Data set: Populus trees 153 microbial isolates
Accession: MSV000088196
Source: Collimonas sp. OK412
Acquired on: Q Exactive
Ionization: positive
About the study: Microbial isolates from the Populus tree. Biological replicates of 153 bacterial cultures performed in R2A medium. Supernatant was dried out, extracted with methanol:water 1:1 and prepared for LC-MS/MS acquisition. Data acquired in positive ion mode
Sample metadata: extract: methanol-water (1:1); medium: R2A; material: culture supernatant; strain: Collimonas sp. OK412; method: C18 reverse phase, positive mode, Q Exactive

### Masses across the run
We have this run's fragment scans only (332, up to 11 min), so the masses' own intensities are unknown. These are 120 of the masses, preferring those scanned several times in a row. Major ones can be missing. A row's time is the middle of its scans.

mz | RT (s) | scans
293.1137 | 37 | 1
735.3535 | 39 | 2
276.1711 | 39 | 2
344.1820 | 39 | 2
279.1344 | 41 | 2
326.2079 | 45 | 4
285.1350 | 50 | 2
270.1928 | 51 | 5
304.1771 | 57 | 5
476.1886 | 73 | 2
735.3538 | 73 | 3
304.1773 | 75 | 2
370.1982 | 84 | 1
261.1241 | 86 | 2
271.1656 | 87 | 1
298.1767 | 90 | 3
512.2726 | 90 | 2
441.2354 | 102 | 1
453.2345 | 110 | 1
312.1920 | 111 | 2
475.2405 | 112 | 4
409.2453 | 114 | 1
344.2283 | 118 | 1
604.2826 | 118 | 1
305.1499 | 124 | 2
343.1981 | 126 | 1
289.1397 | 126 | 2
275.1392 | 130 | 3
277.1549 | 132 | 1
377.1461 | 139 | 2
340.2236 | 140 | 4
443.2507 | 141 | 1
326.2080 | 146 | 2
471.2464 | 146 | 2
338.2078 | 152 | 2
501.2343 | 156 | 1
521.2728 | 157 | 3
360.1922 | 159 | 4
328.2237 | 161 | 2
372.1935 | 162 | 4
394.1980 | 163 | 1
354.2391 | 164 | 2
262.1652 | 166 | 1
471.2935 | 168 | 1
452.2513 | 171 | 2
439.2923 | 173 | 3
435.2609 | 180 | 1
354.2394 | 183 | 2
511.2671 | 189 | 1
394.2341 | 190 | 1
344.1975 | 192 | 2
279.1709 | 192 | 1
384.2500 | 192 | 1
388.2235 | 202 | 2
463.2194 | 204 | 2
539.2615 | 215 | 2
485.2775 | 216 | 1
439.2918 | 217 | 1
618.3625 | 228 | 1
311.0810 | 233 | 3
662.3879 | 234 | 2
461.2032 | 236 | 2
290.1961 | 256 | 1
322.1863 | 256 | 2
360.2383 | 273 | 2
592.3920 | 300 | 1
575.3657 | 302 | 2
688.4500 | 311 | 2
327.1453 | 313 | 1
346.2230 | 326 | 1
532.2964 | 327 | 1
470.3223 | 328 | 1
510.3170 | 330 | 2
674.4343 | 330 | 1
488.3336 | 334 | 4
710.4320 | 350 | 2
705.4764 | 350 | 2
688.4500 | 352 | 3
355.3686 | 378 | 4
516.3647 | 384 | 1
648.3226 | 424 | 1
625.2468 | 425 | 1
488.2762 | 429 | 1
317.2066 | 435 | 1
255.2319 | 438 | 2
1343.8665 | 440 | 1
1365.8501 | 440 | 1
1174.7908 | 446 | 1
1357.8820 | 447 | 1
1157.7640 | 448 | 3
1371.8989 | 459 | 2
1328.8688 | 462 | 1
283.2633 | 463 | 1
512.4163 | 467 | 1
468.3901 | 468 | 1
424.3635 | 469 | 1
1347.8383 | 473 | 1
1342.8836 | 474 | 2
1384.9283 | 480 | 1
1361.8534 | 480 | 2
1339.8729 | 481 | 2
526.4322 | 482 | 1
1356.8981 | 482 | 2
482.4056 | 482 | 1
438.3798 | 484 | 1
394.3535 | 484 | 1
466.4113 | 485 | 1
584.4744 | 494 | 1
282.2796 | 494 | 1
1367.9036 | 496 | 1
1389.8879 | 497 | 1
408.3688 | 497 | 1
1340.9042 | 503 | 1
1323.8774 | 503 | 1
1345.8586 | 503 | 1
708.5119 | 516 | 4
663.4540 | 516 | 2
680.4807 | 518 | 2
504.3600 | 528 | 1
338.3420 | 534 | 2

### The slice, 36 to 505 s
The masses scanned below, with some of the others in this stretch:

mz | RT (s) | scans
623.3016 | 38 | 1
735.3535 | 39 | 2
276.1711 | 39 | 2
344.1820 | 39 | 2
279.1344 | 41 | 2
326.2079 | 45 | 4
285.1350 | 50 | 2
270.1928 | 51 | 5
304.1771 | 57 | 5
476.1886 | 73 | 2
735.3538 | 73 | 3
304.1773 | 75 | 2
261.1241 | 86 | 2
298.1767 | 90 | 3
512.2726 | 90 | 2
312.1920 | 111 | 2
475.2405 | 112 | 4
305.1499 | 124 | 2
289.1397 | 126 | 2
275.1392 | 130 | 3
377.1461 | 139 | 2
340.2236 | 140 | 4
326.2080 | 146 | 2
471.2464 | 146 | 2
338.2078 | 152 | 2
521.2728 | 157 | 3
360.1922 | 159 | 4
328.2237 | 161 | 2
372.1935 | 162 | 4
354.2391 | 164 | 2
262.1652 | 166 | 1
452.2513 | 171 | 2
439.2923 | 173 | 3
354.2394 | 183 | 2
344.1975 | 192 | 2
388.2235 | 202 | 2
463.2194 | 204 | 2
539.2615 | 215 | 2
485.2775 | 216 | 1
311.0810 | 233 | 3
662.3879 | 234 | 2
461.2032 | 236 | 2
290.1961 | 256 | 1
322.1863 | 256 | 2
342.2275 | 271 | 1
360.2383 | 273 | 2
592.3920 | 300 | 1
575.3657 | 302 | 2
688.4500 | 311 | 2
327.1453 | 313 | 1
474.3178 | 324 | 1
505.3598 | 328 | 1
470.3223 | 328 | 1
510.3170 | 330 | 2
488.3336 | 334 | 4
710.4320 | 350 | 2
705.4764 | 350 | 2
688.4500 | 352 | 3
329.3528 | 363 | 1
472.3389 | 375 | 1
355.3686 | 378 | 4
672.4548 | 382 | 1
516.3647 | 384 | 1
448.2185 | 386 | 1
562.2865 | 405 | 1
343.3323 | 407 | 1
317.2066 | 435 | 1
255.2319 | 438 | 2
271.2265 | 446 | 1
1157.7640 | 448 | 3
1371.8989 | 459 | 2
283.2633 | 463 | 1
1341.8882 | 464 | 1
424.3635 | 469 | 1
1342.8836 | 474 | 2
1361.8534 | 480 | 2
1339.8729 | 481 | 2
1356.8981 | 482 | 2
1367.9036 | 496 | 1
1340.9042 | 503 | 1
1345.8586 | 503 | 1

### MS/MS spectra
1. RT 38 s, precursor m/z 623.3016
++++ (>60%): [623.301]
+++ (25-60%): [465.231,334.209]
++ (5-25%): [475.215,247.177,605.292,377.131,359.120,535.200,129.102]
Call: Precursor loses H2O to 605.292. Low-mass fragments fit 129.102 C6H13N2O+. Candidate ion formulas, none certain: C26H44N6NaO10+, score 0.18.

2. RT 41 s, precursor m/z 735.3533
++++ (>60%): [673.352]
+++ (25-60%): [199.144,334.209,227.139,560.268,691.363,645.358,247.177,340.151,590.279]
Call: Precursor loses CO2 to 691.363.

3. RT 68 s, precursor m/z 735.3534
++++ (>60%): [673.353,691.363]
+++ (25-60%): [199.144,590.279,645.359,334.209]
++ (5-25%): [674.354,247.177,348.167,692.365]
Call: Precursor loses CO2 to 691.363.

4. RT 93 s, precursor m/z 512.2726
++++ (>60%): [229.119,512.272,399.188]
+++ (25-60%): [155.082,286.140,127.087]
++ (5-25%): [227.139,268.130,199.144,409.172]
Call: Likely formula C23H37N5O8 ([M+H]+, ion C23H38N5O8+).
Peak assignments: 512.272: precursor; 409.172: C18H25N4O7+; 399.188: C17H27N4O7+; 286.140: C12H20N3O5+; 268.130: C12H18N3O4+; 229.119: C10H17N2O4+; 227.139: C11H19N2O3+; 199.144: C10H19N2O2+; 155.082: C7H11N2O2+; 127.087: C6H11N2O+

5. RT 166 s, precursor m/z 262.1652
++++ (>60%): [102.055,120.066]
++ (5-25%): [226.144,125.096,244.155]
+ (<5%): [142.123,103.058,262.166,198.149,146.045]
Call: Likely formula C12H23NO5 ([M+H]+, ion C12H24NO5+).
Peak assignments: 262.166: precursor; 244.155: C12H22NO4+ (H2O lost); 226.144: C12H20NO3+ (2 H2O lost); 125.096: C8H13O+; 120.066: C4H10NO3+; 102.055: C4H8NO2+

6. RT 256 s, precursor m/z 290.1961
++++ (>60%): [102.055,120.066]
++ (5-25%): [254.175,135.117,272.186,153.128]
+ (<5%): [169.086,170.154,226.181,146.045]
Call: Likely formula C14H27NO5 ([M+H]+, ion C14H28NO5+). Likely class: Carboxylic acids and derivatives.
Candidates for C14H27NO5 [M+H]+, with the chance of each: 3-hydroxydecanoyl homoserine, CCCCCCCC(O)CC(=O)NC(CCO)C(=O)O (in silico): 0.12; something else: 0.88
Peak assignments: 272.186: C14H26NO4+ (H2O lost); 254.175: C14H24NO3+ (2 H2O lost); 153.128: C10H17O+; 135.117: C10H15+; 120.066: C4H10NO3+; 102.055: C4H8NO2+

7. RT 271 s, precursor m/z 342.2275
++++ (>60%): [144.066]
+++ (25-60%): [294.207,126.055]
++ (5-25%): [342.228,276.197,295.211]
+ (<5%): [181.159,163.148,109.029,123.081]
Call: The ion is C18H32NO5+.
Peak assignments: 342.228: precursor; 294.207: C17H28NO3+ (CH4O2 lost); 276.197: C17H26NO2+; 144.066: C6H10NO3+; 126.055: C6H8NO2+

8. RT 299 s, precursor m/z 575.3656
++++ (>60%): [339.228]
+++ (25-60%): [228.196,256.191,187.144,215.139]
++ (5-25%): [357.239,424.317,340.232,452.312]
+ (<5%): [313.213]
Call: Likely formula C27H50N4O9 ([M+H]+, ion C27H51N4O9+).
Peak assignments: 452.312: C24H42N3O5+; 424.317: C23H42N3O4+; 357.239: C18H33N2O5+; 339.228: C18H31N2O4+; 313.213: C16H29N2O4+; 256.191: C14H26NO3+; 228.196: C13H26NO2+; 215.139: C10H19N2O3+; 187.144: C9H19N2O2+

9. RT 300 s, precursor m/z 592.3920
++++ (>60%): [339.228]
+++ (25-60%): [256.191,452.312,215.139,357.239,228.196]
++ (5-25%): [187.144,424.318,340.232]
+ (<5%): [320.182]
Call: Appears at about the same time as scan 8, and the two masses fit one molecule, C27H50N4O9, as [M+H]+ there and [M+NH4]+ here. That would make the ion C27H54N5O9+.
Peak assignments: 452.312: C24H42N3O5+; 424.318: C23H42N3O4+; 357.239: C18H33N2O5+; 339.228: C18H31N2O4+; 320.182: C13H26N3O6+; 256.191: C14H26NO3+; 228.196: C13H26NO2+; 215.139: C10H19N2O3+; 187.144: C9H19N2O2+

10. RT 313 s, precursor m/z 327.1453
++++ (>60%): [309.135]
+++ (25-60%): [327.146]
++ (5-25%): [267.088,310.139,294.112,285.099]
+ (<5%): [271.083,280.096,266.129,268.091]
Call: Tentative composition C17H19N4O3+.
Peak assignments: 327.146: precursor; 309.135: C17H17N4O2+ (H2O lost); 294.112: C16H14N4O2+•; 285.099: C14H13N4O3+ (C3H6 lost); 267.088: C14H11N4O2+ (C3H8O lost)

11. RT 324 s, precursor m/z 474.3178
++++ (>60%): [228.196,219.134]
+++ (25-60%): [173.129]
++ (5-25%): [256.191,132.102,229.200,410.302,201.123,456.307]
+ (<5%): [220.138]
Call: Likely formula C23H43N3O7 ([M+H]+, ion C23H44N3O7+). Likely class: Carboxylic acids and derivatives.
Peak assignments: 456.307: C23H42N3O6+ (H2O lost); 410.302: C22H40N3O4+ (CH2O2 + H2O lost); 256.191: C14H26NO3+; 228.196: C13H26NO2+; 219.134: C9H19N2O4+; 201.123: C9H17N2O3+; 173.129: C8H17N2O2+; 132.102: C6H14NO2+

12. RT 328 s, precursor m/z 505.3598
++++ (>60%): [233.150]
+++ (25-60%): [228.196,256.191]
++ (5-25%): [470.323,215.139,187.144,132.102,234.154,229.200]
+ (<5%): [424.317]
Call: Tentative composition C24H49N4O7+. Another ion of the same compound would help confirm this.
Peak assignments: 470.323: C24H44N3O6+ (H2O + NH3 lost); 424.317: C23H42N3O4+; 256.191: C14H26NO3+; 233.150: C10H21N2O4+; 228.196: C13H26NO2+; 215.139: C10H19N2O3+; 187.144: C9H19N2O2+; 132.102: C6H14NO2+

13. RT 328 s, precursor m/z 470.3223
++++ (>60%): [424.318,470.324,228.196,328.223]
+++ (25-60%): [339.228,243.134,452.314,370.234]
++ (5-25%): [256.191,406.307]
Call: The ion is C24H44N3O6+.
Peak assignments: 470.324: precursor; 452.314: C24H42N3O5+ (H2O lost); 424.318: C23H42N3O4+ (CH2O2 lost); 406.307: C23H40N3O3+ (CH2O2 + H2O lost); 370.234: C18H32N3O5+; 339.228: C18H31N2O4+; 328.223: C16H30N3O4+; 256.191: C14H26NO3+; 243.134: C11H19N2O4+; 228.196: C13H26NO2+

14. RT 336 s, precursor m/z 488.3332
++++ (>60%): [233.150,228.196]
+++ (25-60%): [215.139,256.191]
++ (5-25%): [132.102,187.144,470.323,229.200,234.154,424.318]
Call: Likely formula C24H45N3O7 ([M+H]+, ion C24H46N3O7+). Likely class: Polypeptides.
Peak assignments: 470.323: C24H44N3O6+ (H2O lost); 424.318: C23H42N3O4+ (CH2O2 + H2O lost); 256.191: C14H26NO3+; 233.150: C10H21N2O4+; 228.196: C13H26NO2+; 215.139: C10H19N2O3+; 187.144: C9H19N2O2+; 132.102: C6H14NO2+

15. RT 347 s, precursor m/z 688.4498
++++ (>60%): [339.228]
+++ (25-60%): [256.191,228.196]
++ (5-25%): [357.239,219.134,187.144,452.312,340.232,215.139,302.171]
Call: No annotation.

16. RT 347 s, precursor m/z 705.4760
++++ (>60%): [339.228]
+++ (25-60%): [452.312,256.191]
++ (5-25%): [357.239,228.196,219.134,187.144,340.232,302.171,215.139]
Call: Unknown.

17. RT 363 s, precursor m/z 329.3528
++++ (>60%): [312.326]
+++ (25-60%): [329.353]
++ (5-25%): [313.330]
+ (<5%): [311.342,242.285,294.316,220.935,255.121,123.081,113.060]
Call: The ion is C20H45N2O+.
Candidates for C20H44N2O [M+H]+, with the chance of each: 1-(2-aminoethylamino)octadecan-2-ol, CCCCCCCCCCCCCCCCC(O)CNCCN: 0.36; 1-amino-2-(dimethylamino)octadecan-3-ol, CCCCCCCCCCCCCCCC(O)C(CN)N(C)C: 0.21; 1-(3-aminopropylamino)heptadecan-2-ol, CCCCCCCCCCCCCCCC(O)CNCCCN: 0.04; something else: 0.39
Peak assignments: 329.353: precursor; 312.326: C20H42NO+ (NH3 lost)

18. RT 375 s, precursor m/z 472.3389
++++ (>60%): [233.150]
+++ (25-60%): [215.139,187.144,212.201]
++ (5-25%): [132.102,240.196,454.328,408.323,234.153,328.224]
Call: Likely formula C24H45N3O6 ([M+H]+, ion C24H46N3O6+).
Peak assignments: 454.328: C24H44N3O5+ (H2O lost); 408.323: C23H42N3O3+ (CH2O2 + H2O lost); 328.224: C16H30N3O4+; 240.196: C14H26NO2+; 233.150: C10H21N2O4+; 215.139: C10H19N2O3+; 212.201: C13H26NO+; 187.144: C9H19N2O2+; 132.102: C6H14NO2+

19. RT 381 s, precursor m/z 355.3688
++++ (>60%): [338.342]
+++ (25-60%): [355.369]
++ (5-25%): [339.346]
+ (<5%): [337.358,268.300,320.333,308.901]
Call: Likely formula C22H46N2O ([M+H]+, ion C22H47N2O+).
Candidates for C22H46N2O [M+H]+, with the chance of each: 4-amino-N-octadecylbutanamide, CCCCCCCCCCCCCCCCCCNC(=O)CCCN: 0.10; N-(2-aminoethyl)icosanamide, CCCCCCCCCCCCCCCCCCCC(=O)NCCN: 0.06; CCCCCCCCCCCCCCCCC(=O)NCCCCCN (in silico): 0.05; CCCCCCCCCCCCCCCCCCC(=O)NCCCN (in silico): 0.03; something else: 0.76
Peak assignments: 355.369: precursor; 338.342: C22H44NO+ (NH3 lost)

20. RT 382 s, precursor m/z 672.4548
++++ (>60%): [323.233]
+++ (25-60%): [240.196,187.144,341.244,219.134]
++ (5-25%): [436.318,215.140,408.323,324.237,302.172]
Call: Not annotated.

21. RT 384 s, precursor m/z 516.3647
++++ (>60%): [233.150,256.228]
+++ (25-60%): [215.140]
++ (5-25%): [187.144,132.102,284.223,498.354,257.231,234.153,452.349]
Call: Likely formula C26H49N3O7 ([M+H]+, ion C26H50N3O7+).
Peak assignments: 498.354: C26H48N3O6+ (H2O lost); 452.349: C25H46N3O4+ (CH2O2 + H2O lost); 284.223: C16H30NO3+; 256.228: C15H30NO2+; 233.150: C10H21N2O4+; 215.140: C10H19N2O3+; 187.144: C9H19N2O2+; 132.102: C6H14NO2+

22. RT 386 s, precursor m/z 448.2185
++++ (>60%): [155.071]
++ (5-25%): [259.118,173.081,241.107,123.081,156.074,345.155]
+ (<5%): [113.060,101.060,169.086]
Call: Tentatively CC1CC(=O)OC(C)CC(=O)OC(C)CC(=O)OC(C)CC(=O)OC(C)CC(=O)O1 (C20H30O10, [M+NH4]+).
Candidates for C20H30O10 [M+NH4]+, with the chance of each: CC1CC(=O)OC(C)CC(=O)OC(C)CC(=O)OC(C)CC(=O)OC(C)CC(=O)O1: 0.63; CCC1OC(=O)C(CC)OC(=O)C(CC)OC(=O)C(CC)OC(=O)C(CC)OC1=O: 0.03; something else: 0.34
Peak assignments: 345.155: C16H25O8+; 259.118: C12H19O6+; 241.107: C12H17O5+; 173.081: C8H13O4+; 155.071: C8H11O3+; 123.081: C8H11O+; 113.060: C6H9O2+

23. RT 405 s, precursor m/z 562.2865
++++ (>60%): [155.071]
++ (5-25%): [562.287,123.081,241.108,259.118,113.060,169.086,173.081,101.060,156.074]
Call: Tentative composition C26H44NO12+.
Peak assignments: 562.287: precursor; 259.118: C12H19O6+; 241.108: C12H17O5+; 173.081: C8H13O4+; 169.086: C9H13O3+; 155.071: C8H11O3+; 123.081: C8H11O+; 113.060: C6H9O2+; 101.060: C5H9O2+

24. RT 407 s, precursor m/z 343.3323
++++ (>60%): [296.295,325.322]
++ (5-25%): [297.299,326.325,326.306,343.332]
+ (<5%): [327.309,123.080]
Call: Likely formula C20H42N2O2 ([M+H]+, ion C20H43N2O2+).
Peak assignments: 343.332: precursor; 326.306: C20H40NO2+ (NH3 lost); 325.322: C20H41N2O+ (H2O lost); 296.295: C19H38NO+ (CH5NO lost)

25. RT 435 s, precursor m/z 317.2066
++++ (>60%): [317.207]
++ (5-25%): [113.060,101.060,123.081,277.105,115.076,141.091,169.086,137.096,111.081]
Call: Low-mass fragments fit 141.091 C8H13O2+, 137.096 C9H13O+, 123.081 C8H11O+, 115.076 C6H11O2+, 113.060 C6H9O2+, 111.081 C7H11O+, 101.060 C5H9O2+. Candidate ion formulas, none certain: C15H29N2O5+, score 0.31.

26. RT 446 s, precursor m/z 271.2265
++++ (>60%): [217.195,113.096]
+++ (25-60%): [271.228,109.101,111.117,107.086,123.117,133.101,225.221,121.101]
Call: The ion is C16H31O3+.
Peak assignments: 271.228: precursor; 225.221: C15H29O+ (CH2O2 lost); 217.195: C16H25+ (3 H2O lost); 133.101: C10H13+; 123.117: C9H15+; 121.101: C9H13+; 113.096: C7H13O+; 111.117: C8H15+; 109.101: C8H13+; 107.086: C8H11+

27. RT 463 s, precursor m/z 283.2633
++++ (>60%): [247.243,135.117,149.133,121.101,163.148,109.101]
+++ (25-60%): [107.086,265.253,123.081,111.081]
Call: Likely formula C18H34O2 ([M+H]+, ion C18H35O2+).
Peak assignments: 265.253: C18H33O+ (H2O lost); 247.243: C18H31+ (2 H2O lost); 149.133: C11H17+; 135.117: C10H15+; 123.081: C8H11O+; 121.101: C9H13+; 111.081: C7H11O+; 109.101: C8H13+; 107.086: C8H11+

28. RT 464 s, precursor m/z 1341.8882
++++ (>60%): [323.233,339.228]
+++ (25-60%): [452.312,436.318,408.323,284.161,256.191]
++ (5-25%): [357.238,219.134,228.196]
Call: Unassigned.

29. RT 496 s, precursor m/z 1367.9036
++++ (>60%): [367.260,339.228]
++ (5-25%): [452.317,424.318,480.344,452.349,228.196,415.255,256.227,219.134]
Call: Unassigned.

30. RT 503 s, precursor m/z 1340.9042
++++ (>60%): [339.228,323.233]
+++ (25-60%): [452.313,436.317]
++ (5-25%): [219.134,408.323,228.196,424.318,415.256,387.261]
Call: No confident match or formula.

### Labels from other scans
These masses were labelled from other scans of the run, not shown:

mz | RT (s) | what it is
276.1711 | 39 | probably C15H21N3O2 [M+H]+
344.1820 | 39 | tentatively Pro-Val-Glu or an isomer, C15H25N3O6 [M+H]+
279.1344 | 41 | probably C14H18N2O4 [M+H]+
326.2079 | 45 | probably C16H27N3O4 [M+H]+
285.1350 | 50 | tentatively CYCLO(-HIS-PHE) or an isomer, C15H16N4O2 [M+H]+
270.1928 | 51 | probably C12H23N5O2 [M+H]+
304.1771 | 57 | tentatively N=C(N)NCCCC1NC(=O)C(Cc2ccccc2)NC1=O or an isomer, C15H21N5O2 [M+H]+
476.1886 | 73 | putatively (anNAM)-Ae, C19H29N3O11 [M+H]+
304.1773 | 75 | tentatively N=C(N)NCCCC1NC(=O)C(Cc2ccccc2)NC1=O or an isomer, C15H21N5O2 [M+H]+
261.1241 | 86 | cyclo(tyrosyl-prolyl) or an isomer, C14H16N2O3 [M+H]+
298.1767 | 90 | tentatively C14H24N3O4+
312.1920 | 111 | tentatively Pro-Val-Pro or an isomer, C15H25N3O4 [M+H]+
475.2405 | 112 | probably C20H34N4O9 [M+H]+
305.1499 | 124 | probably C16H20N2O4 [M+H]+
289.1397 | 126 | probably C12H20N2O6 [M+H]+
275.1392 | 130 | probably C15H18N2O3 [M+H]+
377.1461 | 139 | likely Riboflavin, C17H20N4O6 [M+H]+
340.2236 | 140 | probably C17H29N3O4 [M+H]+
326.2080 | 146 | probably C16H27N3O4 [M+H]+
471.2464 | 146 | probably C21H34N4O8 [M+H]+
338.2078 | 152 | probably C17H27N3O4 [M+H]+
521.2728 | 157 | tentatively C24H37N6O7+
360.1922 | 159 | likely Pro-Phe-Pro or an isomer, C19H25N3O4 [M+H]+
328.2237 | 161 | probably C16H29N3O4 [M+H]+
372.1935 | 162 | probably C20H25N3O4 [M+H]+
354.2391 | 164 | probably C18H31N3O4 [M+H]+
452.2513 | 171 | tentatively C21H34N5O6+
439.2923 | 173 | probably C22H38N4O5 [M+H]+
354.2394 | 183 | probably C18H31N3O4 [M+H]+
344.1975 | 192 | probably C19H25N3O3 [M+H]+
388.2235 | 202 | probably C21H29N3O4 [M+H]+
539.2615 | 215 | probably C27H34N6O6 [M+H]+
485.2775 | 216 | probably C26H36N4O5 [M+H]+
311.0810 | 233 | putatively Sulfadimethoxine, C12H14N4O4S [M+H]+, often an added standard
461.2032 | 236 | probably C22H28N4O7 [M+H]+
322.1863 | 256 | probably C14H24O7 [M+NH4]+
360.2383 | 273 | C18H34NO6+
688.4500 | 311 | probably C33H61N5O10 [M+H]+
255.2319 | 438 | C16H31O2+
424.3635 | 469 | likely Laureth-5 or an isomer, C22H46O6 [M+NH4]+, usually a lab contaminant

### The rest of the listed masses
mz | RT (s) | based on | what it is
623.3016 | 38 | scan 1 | unlabelled
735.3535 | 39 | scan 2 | unlabelled
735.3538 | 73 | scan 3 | unlabelled
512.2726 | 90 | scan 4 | probably C23H37N5O8 [M+H]+
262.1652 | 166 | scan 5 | probably C12H23NO5 [M+H]+
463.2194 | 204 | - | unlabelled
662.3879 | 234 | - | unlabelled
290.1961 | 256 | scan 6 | probably C14H27NO5 [M+H]+
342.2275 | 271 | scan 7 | C18H32NO5+
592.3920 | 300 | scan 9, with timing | probably [M+NH4]+ of the molecule that gives 575.3657 (C27H50N4O9)
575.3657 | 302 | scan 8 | probably C27H50N4O9 [M+H]+
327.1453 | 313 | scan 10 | tentatively C17H19N4O3+
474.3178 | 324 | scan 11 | probably C23H43N3O7 [M+H]+
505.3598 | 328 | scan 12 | tentatively C24H49N4O7+
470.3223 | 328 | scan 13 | C24H44N3O6+
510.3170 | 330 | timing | probably [M+Na]+ of the molecule that gives 488.3336 (C24H45N3O7)
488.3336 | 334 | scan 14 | probably C24H45N3O7 [M+H]+
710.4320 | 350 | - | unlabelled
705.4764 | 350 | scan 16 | unlabelled
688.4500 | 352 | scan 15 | unlabelled
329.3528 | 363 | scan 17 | C20H45N2O+
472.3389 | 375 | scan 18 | probably C24H45N3O6 [M+H]+
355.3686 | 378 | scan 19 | probably C22H46N2O [M+H]+
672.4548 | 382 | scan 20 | unlabelled
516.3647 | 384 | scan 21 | probably C26H49N3O7 [M+H]+
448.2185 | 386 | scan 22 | tentatively CC1CC(=O)OC(C)CC(=O)OC(C)CC(=O)OC(C)CC(=O)OC(C)CC(=O)O1, C20H30O10 [M+NH4]+, usually a lab contaminant
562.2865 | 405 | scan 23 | tentatively C26H44NO12+
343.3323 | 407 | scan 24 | probably C20H42N2O2 [M+H]+
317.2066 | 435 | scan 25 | unlabelled
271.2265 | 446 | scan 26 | C16H31O3+
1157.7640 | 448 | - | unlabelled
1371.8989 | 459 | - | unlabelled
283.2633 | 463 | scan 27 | probably C18H34O2 [M+H]+
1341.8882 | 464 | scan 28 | unlabelled
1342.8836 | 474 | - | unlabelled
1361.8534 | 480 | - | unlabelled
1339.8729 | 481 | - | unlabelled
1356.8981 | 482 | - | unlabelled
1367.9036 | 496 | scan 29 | unlabelled
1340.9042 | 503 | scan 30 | unlabelled
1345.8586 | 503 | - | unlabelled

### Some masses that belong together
- At 302 s, 2 masses probably come from one molecule, C27H50N4O9: 575.3657 [M+H]+ and 592.3920 [M+NH4]+.
- At 334 s, 2 masses probably come from one molecule, C24H45N3O7: 488.3336 [M+H]+ and 510.3170 [M+Na]+.